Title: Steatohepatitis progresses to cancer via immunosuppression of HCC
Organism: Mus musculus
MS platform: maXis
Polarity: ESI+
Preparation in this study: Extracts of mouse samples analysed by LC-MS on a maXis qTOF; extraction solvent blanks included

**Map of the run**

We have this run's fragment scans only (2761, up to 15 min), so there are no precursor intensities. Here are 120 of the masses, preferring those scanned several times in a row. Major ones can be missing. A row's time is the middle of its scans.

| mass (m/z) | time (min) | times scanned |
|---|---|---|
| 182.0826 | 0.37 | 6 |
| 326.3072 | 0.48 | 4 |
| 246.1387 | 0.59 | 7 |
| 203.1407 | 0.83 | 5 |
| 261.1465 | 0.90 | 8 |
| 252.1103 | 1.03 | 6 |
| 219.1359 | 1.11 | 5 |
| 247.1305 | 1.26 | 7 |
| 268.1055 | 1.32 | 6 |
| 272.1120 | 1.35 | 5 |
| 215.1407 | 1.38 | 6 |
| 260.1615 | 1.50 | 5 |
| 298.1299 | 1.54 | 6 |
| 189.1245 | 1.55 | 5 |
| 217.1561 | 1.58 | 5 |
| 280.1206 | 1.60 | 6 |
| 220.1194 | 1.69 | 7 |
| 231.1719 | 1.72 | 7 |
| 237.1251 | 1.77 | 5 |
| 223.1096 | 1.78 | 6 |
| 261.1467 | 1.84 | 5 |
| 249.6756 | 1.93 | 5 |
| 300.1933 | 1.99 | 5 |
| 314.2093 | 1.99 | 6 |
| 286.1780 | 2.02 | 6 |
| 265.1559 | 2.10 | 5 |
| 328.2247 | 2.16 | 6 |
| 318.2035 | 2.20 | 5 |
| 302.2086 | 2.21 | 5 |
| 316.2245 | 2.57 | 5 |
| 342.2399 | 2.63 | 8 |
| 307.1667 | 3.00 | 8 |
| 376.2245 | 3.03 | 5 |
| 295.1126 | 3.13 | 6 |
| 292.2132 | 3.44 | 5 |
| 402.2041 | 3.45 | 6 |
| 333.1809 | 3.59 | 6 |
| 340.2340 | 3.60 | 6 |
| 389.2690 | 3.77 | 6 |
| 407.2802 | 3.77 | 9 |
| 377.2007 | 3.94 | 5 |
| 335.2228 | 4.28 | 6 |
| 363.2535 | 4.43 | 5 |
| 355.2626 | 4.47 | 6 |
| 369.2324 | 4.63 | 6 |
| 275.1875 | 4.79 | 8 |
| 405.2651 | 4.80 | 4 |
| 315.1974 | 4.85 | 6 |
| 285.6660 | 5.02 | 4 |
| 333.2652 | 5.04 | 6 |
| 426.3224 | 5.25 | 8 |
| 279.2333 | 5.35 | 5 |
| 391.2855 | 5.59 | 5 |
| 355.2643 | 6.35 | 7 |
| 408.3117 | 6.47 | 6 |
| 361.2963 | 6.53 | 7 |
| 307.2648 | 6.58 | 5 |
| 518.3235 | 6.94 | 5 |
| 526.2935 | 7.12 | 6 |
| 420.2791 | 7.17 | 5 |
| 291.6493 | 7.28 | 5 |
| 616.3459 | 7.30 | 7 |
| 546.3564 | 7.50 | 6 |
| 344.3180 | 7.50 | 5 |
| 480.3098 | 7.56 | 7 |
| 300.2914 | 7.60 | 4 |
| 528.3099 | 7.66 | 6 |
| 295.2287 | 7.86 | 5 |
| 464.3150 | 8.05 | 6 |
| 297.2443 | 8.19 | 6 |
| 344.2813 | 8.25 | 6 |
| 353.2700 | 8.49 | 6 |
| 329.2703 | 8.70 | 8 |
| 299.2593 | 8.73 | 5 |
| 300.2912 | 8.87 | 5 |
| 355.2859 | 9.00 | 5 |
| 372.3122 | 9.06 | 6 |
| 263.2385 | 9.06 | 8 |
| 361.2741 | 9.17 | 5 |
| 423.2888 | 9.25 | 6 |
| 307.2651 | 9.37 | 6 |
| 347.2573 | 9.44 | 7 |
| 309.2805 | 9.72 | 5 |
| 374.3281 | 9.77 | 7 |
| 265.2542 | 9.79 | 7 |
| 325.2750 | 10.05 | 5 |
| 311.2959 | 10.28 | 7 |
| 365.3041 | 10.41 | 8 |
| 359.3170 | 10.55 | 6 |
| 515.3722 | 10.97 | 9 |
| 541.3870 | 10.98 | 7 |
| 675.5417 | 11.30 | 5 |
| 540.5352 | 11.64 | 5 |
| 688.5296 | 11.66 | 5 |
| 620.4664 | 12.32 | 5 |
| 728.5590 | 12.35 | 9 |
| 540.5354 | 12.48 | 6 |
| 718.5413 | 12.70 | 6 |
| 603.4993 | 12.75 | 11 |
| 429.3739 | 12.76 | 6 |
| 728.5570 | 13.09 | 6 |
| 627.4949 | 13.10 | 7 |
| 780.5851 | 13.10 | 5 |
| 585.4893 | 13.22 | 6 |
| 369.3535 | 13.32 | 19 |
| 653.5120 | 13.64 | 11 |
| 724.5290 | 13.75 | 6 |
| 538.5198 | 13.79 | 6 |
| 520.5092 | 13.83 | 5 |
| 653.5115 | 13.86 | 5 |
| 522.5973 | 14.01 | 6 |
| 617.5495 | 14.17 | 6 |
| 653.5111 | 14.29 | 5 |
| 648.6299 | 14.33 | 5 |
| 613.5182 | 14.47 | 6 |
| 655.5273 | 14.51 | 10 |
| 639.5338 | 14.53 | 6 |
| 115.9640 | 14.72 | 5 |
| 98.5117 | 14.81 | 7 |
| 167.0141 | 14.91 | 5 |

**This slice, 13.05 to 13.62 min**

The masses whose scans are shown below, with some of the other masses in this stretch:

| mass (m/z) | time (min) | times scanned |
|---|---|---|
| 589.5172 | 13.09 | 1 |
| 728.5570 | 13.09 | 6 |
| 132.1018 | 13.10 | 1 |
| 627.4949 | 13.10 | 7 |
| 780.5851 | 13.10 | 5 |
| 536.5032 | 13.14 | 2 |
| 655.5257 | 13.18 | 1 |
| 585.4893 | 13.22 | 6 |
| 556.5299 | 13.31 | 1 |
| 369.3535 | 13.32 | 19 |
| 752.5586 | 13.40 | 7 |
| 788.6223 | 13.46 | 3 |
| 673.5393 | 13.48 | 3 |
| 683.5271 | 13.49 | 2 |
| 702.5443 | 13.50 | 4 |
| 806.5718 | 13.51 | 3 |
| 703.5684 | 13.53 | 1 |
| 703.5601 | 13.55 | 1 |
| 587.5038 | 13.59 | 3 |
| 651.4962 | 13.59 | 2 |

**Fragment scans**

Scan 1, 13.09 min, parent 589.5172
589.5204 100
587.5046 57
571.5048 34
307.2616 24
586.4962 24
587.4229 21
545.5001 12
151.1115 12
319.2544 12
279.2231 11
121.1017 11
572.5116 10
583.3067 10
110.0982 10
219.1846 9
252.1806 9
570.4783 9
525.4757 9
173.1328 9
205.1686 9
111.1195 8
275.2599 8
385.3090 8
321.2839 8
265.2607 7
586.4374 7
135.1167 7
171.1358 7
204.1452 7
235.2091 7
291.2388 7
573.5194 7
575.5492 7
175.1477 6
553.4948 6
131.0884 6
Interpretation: Tentative composition C38H69O4+. A better scan would help confirm this.

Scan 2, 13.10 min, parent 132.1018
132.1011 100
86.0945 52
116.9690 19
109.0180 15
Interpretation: Composition C6H14NO2+; not identified further.

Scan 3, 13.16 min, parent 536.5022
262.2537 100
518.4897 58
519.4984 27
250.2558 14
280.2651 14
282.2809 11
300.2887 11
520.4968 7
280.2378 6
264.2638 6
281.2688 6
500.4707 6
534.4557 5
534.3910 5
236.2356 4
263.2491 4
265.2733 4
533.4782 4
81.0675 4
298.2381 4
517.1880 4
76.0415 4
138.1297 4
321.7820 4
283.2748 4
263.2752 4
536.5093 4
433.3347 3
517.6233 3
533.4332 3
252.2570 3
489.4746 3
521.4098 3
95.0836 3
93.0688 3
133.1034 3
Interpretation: C34H66NO3+; most likely C34H65NO3 as [M+H]+. No structure assigned. Likely class: Sphingolipids. A better scan would help confirm this.
Peak assignments: m/z 536.5093 precursor; m/z 300.2887 C18H38NO2+; m/z 298.2381 C17H32NO3+; m/z 282.2809 C18H36NO+; m/z 280.2651 C18H34NO+; m/z 262.2537 C18H32N+; m/z 250.2558 C17H32N+

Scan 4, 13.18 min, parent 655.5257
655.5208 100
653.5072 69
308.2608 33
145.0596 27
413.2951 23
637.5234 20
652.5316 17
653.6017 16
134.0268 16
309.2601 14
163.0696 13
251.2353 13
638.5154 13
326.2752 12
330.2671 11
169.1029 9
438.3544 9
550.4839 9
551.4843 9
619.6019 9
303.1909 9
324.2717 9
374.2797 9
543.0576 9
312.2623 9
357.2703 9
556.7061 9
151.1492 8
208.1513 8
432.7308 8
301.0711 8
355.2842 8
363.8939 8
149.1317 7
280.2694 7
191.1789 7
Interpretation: Fragments with one fitting formula: 169.1029 C13H13+, 151.1492 C11H19+. Formula: undetermined. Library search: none.

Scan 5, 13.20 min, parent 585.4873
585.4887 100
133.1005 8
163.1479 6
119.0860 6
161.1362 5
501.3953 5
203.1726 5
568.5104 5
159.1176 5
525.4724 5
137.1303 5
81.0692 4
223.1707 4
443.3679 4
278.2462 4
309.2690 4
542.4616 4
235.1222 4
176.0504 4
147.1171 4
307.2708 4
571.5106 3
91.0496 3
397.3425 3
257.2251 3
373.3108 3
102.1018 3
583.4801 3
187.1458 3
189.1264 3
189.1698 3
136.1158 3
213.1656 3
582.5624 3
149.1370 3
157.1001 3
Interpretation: Tentative composition C38H65O4+.

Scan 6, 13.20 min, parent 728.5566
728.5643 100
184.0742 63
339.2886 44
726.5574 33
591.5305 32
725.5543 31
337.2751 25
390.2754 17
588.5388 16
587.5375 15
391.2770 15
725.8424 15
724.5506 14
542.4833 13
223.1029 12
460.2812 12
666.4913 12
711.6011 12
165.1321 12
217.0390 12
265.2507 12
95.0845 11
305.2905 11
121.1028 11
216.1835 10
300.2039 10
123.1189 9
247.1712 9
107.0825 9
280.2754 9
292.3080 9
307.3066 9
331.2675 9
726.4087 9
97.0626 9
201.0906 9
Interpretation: Tentative composition C41H79NO7P+. A better scan would help confirm this.
Peak assignments: m/z 666.4913 C38H69NO6P+; m/z 588.5388 C38H70NO3+; m/z 460.2812 C23H43NO6P+; m/z 390.2754 C20H41NO4P+; m/z 339.2886 C21H39O3+; m/z 337.2751 C21H37O3+; m/z 247.1712 C16H23O2+; m/z 184.0742 C5H15NO4P+; m/z 121.1028 C9H13+

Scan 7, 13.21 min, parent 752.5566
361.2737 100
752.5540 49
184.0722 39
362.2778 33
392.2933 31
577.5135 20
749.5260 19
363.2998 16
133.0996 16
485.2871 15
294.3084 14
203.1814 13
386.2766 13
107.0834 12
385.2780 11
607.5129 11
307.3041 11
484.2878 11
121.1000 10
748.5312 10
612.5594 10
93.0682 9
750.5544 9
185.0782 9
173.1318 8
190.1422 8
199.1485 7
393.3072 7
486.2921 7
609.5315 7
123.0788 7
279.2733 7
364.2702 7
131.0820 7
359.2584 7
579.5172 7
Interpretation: Tentative composition C43H79NO7P+. Likely class: Glycerophospholipids.
Peak assignments: m/z 752.5540 precursor; m/z 361.2737 C23H37O3+; m/z 359.2584 C23H35O3+; m/z 203.1814 C15H23+; m/z 199.1485 C15H19+; m/z 173.1318 C13H17+

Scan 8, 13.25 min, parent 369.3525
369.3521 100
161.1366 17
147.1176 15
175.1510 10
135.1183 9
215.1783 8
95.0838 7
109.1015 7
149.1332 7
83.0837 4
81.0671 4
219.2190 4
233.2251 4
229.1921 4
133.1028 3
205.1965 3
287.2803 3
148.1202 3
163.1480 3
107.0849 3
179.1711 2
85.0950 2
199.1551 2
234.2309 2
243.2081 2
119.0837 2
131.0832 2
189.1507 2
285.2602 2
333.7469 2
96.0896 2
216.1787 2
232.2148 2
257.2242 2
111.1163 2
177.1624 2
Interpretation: Composition C27H45+; not identified further.

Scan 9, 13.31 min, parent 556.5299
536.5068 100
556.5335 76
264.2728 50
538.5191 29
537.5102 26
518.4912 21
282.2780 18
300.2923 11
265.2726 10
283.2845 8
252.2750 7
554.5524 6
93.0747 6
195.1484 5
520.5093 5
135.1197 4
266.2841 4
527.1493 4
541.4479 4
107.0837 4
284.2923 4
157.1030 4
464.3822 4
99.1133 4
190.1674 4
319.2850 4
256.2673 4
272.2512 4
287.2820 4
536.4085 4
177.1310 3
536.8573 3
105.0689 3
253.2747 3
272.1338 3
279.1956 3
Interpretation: Composition C34H70NO4+; not identified further.

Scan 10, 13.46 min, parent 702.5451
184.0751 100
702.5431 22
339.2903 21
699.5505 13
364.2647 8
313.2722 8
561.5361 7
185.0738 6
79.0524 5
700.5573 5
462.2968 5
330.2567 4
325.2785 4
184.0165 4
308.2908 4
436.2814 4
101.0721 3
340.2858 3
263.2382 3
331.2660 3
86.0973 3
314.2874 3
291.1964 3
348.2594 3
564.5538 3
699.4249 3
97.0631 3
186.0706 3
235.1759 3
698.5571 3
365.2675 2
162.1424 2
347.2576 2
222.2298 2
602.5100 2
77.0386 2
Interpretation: Tentative composition C39H77NO7P+. Likely class: Glycerophospholipids.
Peak assignments: m/z 702.5431 precursor; m/z 561.5361 C34H74O3P+; m/z 462.2968 C23H45NO6P+; m/z 339.2903 C21H39O3+

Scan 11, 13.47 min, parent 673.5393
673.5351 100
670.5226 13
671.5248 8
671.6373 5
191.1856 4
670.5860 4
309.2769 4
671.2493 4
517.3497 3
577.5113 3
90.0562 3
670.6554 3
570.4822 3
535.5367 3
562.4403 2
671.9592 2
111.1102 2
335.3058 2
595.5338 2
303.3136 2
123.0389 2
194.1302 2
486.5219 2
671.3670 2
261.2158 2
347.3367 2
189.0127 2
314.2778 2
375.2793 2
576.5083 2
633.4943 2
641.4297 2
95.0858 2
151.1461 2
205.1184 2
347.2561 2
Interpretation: Fragments with one fitting formula: 95.0858 C7H11+, 90.0562 C3H8NO2+. Formula: undetermined. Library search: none.

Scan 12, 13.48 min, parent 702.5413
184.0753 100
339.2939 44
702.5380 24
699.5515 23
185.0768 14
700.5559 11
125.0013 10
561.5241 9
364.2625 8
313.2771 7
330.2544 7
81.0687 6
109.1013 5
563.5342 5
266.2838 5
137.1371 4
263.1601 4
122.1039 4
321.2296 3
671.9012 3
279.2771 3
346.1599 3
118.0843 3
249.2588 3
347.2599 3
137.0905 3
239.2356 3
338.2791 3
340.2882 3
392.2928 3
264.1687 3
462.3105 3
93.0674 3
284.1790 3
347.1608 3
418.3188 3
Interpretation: Tentative composition C39H77NO7P+.
Peak assignments: m/z 702.5380 precursor; m/z 561.5241 C37H69O3+; m/z 339.2939 C24H37N+•; m/z 266.2838 C18H36N+; m/z 125.0013 C2H6O4P+; m/z 109.1013 C8H13+

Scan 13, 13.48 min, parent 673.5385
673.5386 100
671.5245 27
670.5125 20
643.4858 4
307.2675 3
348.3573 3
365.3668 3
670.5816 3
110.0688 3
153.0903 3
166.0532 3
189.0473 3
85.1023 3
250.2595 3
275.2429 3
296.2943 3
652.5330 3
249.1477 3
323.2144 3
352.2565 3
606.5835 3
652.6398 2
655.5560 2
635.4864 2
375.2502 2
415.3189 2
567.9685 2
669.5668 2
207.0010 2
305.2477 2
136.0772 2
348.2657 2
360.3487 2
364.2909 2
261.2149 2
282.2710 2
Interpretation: Tentative composition C42H73O6+. A better scan would help confirm this.

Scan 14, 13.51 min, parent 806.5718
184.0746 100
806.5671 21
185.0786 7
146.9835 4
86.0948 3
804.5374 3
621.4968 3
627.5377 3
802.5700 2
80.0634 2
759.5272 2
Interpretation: C46H81NO8P+; most likely C46H80NO8P as [M+H]+. No structure assigned. Likely class: Glycerophospholipids.
Peak assignments: m/z 806.5671 precursor; m/z 184.0746 C5H15NO4P+

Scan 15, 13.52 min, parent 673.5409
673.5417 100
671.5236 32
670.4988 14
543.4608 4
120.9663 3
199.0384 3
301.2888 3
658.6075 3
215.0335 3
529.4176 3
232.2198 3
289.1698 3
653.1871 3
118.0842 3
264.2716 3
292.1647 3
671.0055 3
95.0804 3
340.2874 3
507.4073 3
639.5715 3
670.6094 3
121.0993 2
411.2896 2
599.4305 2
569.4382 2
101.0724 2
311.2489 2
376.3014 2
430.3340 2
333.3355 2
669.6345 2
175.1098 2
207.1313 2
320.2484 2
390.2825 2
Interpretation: Tentative composition C42H73O6+. A better scan would help confirm this.

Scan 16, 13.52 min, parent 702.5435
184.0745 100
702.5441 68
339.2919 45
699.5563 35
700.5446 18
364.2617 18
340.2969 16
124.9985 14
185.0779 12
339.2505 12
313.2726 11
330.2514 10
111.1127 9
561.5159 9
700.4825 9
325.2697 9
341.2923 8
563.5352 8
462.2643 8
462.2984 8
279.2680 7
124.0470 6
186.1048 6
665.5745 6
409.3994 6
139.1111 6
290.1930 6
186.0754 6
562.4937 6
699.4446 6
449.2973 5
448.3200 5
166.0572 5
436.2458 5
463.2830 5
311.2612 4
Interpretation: Tentative composition C39H77NO7P+. Likely class: Glycerophospholipids.
Peak assignments: m/z 702.5441 precursor; m/z 562.4937 C32H69NO4P+; m/z 463.2830 C23H44O7P+; m/z 462.2984 C23H45NO6P+; m/z 462.2643 C22H41NO7P+; m/z 448.3200 C23H47NO5P+; m/z 436.2458 C20H39NO7P+; m/z 364.2617 C18H39NO4P+; m/z 339.2919 C21H39O3+; m/z 313.2726 C19H37O3+; m/z 290.1930 C21H24N+; m/z 279.2680 C19H35O+; m/z 186.0754 C8H12NO4+; m/z 184.0745 C5H15NO4P+; m/z 139.1111 C9H15O+

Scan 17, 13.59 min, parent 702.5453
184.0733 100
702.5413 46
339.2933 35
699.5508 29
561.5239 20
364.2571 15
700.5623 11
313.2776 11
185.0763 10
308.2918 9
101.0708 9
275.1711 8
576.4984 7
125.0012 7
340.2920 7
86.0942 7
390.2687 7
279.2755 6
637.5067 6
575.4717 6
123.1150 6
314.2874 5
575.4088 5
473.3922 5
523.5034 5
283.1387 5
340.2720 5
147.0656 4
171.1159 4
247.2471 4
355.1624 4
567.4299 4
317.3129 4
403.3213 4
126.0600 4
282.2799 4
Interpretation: Tentative composition C39H77NO7P+. Likely class: Glycerophospholipids.
Peak assignments: m/z 702.5413 precursor; m/z 576.4984 C36H66NO4+; m/z 575.4088 C31H60O7P+; m/z 561.5239 C37H69O3+; m/z 339.2933 C24H37N+•; m/z 314.2874 C22H36N+; m/z 313.2776 C22H35N+•; m/z 184.0733 C5H15NO4P+; m/z 147.0656 C6H11O4+; m/z 125.0012 C2H6O4P+

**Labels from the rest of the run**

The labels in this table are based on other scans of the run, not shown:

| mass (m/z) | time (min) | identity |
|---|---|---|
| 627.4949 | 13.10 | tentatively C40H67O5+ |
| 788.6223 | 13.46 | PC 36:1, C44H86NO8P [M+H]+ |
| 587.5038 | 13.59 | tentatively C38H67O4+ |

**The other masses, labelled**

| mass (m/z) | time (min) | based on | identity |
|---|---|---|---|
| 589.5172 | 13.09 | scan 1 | tentatively C38H69O4+ |
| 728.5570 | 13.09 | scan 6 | tentatively C41H79NO7P+ |
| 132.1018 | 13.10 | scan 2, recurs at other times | probably C6H14NO2+ (perhaps background, or a peak's tail) |
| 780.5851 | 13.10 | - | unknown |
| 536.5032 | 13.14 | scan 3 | probably C34H65NO3 [M+H]+ |
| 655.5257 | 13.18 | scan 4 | unknown |
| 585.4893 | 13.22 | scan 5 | tentatively C38H65O4+ |
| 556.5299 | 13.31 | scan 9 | probably C34H70NO4+ |
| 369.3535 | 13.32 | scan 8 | probably C27H45+ |
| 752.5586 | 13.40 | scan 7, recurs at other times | tentatively C43H79NO7P+ (perhaps background, or a peak's tail) |
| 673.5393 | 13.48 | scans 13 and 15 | tentatively C42H73O6+ |
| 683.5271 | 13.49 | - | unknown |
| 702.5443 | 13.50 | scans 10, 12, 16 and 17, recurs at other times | tentatively C39H77NO7P+ (perhaps background, or a peak's tail) |
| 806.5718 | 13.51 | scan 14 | probably C46H80NO8P [M+H]+ |
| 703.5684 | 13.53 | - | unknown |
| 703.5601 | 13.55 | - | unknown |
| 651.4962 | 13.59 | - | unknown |